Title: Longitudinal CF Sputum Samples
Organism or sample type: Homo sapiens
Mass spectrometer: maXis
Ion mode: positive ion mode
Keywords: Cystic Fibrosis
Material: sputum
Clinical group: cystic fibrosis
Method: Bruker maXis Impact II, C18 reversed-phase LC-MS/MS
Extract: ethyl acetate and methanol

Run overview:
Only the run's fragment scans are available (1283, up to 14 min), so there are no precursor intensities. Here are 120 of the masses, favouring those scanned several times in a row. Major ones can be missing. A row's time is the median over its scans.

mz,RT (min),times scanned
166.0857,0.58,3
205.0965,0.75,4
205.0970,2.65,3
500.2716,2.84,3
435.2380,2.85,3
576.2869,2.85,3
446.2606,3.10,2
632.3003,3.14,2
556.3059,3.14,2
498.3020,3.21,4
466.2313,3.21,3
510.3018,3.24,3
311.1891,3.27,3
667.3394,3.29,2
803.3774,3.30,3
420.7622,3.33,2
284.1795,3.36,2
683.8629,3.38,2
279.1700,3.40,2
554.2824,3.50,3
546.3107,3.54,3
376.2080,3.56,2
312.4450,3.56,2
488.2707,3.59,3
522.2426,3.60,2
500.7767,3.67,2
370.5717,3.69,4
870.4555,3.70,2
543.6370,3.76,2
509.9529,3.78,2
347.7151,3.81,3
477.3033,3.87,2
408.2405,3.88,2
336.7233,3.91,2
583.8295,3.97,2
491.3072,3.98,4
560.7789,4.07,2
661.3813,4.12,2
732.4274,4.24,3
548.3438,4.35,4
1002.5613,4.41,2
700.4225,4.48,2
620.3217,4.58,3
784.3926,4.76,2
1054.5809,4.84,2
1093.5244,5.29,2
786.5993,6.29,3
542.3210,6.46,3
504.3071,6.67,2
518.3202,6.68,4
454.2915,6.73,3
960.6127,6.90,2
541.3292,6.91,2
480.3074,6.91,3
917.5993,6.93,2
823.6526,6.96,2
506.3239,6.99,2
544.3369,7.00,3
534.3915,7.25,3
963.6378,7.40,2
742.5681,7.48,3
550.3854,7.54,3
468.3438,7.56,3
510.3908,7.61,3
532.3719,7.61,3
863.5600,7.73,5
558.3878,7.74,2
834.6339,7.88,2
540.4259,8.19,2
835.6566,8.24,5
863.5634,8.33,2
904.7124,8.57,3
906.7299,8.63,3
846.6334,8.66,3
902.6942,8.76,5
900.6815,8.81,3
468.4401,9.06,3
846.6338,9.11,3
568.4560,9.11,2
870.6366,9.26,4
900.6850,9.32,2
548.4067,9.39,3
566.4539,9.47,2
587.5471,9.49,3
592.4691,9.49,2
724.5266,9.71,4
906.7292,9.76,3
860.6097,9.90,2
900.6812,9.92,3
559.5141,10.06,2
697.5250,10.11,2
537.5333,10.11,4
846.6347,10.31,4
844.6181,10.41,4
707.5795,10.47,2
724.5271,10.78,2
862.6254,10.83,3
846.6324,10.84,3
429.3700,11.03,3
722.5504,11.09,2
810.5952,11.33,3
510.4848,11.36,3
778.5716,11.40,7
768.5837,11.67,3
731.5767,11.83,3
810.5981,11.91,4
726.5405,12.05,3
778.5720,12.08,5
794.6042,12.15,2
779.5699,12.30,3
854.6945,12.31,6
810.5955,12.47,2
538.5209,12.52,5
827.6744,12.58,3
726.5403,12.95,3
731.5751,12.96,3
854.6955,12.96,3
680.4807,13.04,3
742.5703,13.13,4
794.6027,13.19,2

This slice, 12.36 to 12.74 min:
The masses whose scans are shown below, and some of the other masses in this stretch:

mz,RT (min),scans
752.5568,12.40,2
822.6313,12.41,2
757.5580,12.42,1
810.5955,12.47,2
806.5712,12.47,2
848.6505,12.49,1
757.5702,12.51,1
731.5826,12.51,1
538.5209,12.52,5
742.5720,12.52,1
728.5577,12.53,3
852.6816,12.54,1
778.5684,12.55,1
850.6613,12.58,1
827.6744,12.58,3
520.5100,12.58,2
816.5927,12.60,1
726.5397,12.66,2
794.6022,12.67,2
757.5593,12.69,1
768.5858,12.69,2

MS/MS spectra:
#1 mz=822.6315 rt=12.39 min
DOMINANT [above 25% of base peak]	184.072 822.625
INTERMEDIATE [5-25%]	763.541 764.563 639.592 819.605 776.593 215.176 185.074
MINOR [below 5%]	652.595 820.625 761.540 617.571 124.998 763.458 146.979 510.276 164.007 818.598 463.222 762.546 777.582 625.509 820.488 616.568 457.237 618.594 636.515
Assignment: Likely the lipid PC O-40:5 (C48H88NO7P, [M+H]+). This scan alone may not settle the call. (p = 0.84).
Annotated peaks:
776.593 C46H83NO6P+ (C2H6O lost)
822.625 precursor

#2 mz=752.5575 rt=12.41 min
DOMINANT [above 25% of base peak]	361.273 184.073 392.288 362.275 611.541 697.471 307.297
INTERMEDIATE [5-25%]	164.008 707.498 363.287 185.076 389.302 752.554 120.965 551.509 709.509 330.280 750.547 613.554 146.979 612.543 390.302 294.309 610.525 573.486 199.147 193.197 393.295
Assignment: The ion is C43H79NO7P+. (p = 0.97). Likely class: Glycerophospholipids. This scan alone may not settle the call.
Annotated peaks:
199.147 C15H19+
307.297 C21H39O+
361.273 C23H37O3+
363.287 C23H39O3+
389.302 C25H41O3+
573.486 C37H65O4+
613.554 C41H73O3+
707.498 C41H72O7P+ (C2H7N lost)

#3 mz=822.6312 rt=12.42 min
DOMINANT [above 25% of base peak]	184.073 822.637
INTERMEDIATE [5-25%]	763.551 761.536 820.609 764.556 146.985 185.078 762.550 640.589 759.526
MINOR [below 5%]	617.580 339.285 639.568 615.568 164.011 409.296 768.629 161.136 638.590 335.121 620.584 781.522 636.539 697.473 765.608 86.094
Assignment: Likely the lipid PC O-40:5 (C48H88NO7P, [M+H]+). This scan alone may not settle the call. (p = 0.84).
Annotated peaks:
164.011 C4H7NO4P+
615.568 C41H75O3+
639.568 C43H75O3+
764.556 C44H79NO7P+ (C4H10 lost)
822.637 precursor

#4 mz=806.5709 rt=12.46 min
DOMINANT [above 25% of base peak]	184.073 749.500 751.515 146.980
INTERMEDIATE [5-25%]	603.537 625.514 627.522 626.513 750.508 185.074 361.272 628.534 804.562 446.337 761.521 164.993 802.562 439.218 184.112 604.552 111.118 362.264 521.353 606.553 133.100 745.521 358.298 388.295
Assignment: Likely formula C46H80NO8P ([M+H]+, ion C46H81NO8P+). (p = 0.87). Likely class: Glycerophospholipids. This scan alone may not settle the call.
Annotated peaks:
133.100 C10H13+
164.993 C4H6O5P+
184.112 C13H14N+
361.272 C23H37O3+
388.295 C21H43NO3P+
446.337 C24H49NO4P+
626.513 C40H68NO4+

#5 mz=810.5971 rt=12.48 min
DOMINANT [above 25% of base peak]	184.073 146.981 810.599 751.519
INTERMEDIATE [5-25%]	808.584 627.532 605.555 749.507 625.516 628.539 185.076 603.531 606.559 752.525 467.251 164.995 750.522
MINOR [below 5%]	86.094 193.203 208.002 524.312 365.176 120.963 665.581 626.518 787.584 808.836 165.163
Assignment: The ion is C44H86NNaO8P+.

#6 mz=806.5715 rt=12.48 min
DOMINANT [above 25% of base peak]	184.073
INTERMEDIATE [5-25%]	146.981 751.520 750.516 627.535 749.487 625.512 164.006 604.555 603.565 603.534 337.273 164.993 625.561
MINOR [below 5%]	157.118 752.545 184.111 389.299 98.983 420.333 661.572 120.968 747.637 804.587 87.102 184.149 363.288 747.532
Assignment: Likely formula C46H80NO8P ([M+H]+, ion C46H81NO8P+). This scan alone may not settle the call. (p = 0.84).
Annotated peaks:
164.993 C4H6O5P+
184.111 C13H14N+
337.273 C21H37O3+
603.565 C40H75O3+
751.520 C43H76O8P+ (C3H5N lost)

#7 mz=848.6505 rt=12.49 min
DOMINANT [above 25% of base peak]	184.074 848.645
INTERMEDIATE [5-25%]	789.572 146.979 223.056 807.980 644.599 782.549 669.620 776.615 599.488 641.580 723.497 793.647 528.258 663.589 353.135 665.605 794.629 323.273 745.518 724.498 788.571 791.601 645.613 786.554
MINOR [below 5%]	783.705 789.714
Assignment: A weak lead: PC O-42:6, C50H90NO7P, [M+H]+. (p = 0.62).
Annotated peaks:
323.273 C24H35+
641.580 C43H77O3+
645.613 C43H81O3+
789.572 C47H82O7P+ (C3H9N lost)
848.645 precursor

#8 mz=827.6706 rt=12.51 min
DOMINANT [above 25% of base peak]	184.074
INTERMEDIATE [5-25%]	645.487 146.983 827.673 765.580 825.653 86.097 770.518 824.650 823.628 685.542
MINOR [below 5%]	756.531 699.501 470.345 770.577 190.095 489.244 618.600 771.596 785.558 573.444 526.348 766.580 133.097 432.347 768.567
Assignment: Ion formula probably C48H93NO7P+. The selected precursor is its M+1 isotope peak.

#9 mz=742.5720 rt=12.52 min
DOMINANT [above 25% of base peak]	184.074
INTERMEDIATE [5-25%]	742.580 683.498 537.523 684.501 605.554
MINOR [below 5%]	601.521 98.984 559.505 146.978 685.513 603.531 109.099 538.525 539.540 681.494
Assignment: Likely the lipid PC O-34:3 (C42H80NO7P, [M+H]+). (p = 0.76).
Annotated peaks:
537.523 C35H69O3+
683.498 C39H72O7P+ (C3H9N lost)

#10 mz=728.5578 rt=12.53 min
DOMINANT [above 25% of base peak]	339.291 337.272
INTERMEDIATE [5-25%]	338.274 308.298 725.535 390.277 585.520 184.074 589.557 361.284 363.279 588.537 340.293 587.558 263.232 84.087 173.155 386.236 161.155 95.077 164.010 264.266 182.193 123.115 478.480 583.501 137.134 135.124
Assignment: Likely formula C41H78NO7P ([M+H]+, ion C41H79NO7P+). (p = 0.81).
Annotated peaks:
123.115 C9H15+
164.010 C4H7NO4P+
337.272 C21H37O3+
339.291 C24H37N+•
361.284 C20H42O3P+
390.277 C27H36NO+
585.520 C39H69O3+

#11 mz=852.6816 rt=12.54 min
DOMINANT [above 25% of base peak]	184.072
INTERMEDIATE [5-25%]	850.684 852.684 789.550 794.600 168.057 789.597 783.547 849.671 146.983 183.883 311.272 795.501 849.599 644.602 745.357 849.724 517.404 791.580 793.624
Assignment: Likely the lipid PC O-42:4 (C50H94NO7P, [M+H]+). (p = 0.77).
Annotated peaks:
146.983 C4H4O4P+
311.272 C23H35+
794.600 C46H85NO7P+ (C4H10 lost)
852.684 precursor

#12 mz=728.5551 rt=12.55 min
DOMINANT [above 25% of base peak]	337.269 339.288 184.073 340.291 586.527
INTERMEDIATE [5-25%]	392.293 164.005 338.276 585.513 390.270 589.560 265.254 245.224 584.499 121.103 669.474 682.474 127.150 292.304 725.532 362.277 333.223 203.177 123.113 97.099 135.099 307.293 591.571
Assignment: Ion formula probably C41H79NO7P+.

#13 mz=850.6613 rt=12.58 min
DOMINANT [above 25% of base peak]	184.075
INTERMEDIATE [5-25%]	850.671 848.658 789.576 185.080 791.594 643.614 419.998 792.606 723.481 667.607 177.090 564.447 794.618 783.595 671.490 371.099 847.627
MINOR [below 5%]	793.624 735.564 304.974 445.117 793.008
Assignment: Ion formula probably C48H94NNaO7P+. Another ion of the same compound would help confirm this. (p = 0.83).
Annotated peaks:
177.090 C11H13O2+
564.447 C32H64NNaO3P+
735.564 C42H81NaO6P+
850.671 precursor

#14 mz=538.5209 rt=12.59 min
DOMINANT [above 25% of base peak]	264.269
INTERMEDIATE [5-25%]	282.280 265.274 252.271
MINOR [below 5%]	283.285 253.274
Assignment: The ion is C34H68NO3+. This scan alone may not settle the call.

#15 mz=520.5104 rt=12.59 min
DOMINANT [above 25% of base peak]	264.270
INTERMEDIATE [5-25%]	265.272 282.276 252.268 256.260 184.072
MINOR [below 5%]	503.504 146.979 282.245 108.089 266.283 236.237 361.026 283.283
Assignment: Ion formula probably C34H66NO2+. This scan alone may not settle the call.

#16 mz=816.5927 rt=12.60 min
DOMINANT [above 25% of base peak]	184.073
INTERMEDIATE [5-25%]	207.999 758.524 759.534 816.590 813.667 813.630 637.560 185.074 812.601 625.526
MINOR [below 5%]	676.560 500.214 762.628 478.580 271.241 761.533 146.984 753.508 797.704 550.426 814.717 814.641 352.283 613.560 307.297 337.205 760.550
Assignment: Ion formula probably C48H83NO7P+. This scan alone may not settle the call. (p = 0.58).
Annotated peaks:
207.999 C5H7NO6P+
625.526 C38H74O4P+
758.524 C45H75O7P+•
816.590 precursor

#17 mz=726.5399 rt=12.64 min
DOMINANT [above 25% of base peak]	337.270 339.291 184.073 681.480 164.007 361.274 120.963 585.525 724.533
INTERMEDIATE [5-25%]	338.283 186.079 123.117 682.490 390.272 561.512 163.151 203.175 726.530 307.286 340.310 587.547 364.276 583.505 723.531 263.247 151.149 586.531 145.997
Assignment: Ion formula probably C41H77NO7P+. (p = 0.60). Likely class: Glycerophospholipids.
Annotated peaks:
123.117 C9H15+
337.270 C21H37O3+
338.283 C24H36N+
339.291 C24H37N+•
361.274 C26H35N+•
583.505 C39H67O3+
681.480 C39H70O7P+ (C2H7N lost)
682.490 C39H71O7P+•

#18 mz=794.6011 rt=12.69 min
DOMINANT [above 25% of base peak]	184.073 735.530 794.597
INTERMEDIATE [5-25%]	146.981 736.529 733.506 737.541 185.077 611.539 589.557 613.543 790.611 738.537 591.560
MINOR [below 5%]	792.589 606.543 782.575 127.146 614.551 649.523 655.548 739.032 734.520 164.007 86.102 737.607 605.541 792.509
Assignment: A weak lead: PC O-38:5, C46H84NO7P, [M+H]+. This scan alone may not settle the call. (p = 0.68).
Annotated peaks:
606.543 C38H72NO4+
735.530 C43H76O7P+ (C3H9N lost)
737.541 C43H78O7P+ (C3H7N lost)
738.537 C42H77NO7P+ (C4H8 lost)
794.597 precursor

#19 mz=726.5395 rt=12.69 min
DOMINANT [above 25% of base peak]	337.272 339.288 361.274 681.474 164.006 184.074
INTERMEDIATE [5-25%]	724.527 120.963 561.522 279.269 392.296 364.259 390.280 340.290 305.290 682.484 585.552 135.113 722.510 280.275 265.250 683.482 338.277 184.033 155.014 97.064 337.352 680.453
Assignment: Ion formula probably C41H77NO7P+.

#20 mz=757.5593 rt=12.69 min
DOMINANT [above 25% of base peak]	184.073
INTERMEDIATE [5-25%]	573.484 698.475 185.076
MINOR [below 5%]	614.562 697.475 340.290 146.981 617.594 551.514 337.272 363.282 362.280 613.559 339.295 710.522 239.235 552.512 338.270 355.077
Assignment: A weak lead: PC 34:3, C42H78NO8P, [M+H]+. The selected precursor is its M+1 isotope peak. (p = 0.66)

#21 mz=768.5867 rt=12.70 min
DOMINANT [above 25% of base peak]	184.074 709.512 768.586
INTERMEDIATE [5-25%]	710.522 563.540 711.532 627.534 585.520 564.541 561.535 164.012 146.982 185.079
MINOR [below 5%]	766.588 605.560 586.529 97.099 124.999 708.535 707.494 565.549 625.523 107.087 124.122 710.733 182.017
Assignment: Ion formula probably C44H83NO7P+. This scan alone may not settle the call. (p = 0.62).
Annotated peaks:
563.540 C40H69N+•
585.520 C39H69O3+
627.534 C41H71O4+
709.512 C41H74O7P+ (C3H9N lost)
710.522 C41H75O7P+•
768.586 precursor

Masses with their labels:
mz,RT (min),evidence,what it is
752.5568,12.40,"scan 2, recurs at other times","probably C43H79NO7P+ (perhaps background, or a peak's tail)"
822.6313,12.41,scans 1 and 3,"likely PC O-40:5, C48H88NO7P [M+H]+"
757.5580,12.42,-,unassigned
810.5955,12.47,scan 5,probably C44H86NNaO8P+
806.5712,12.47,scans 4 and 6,probably C46H80NO8P [M+H]+
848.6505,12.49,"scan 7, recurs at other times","tentatively PC O-42:6, C50H90NO7P [M+H]+ (perhaps background, or a peak's tail)"
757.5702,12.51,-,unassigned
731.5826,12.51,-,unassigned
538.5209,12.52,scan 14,probably C34H68NO3+
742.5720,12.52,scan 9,"likely PC O-34:3, C42H80NO7P [M+H]+"
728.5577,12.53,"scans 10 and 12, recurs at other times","probably C41H78NO7P [M+H]+ (perhaps background, or a peak's tail)"
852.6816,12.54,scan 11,"likely PC O-42:4, C50H94NO7P [M+H]+"
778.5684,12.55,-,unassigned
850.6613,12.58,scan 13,tentatively C48H94NNaO7P+
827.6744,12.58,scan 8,perhaps an isotope peak of C48H93NO7P+
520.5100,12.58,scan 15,tentatively C34H66NO2+
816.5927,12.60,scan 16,tentatively C48H83NO7P+
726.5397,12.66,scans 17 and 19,tentatively C41H77NO7P+
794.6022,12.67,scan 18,"tentatively PC O-38:5, C46H84NO7P [M+H]+"
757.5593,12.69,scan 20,perhaps an isotope peak of C42H79NO8P+
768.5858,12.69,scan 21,tentatively C44H83NO7P+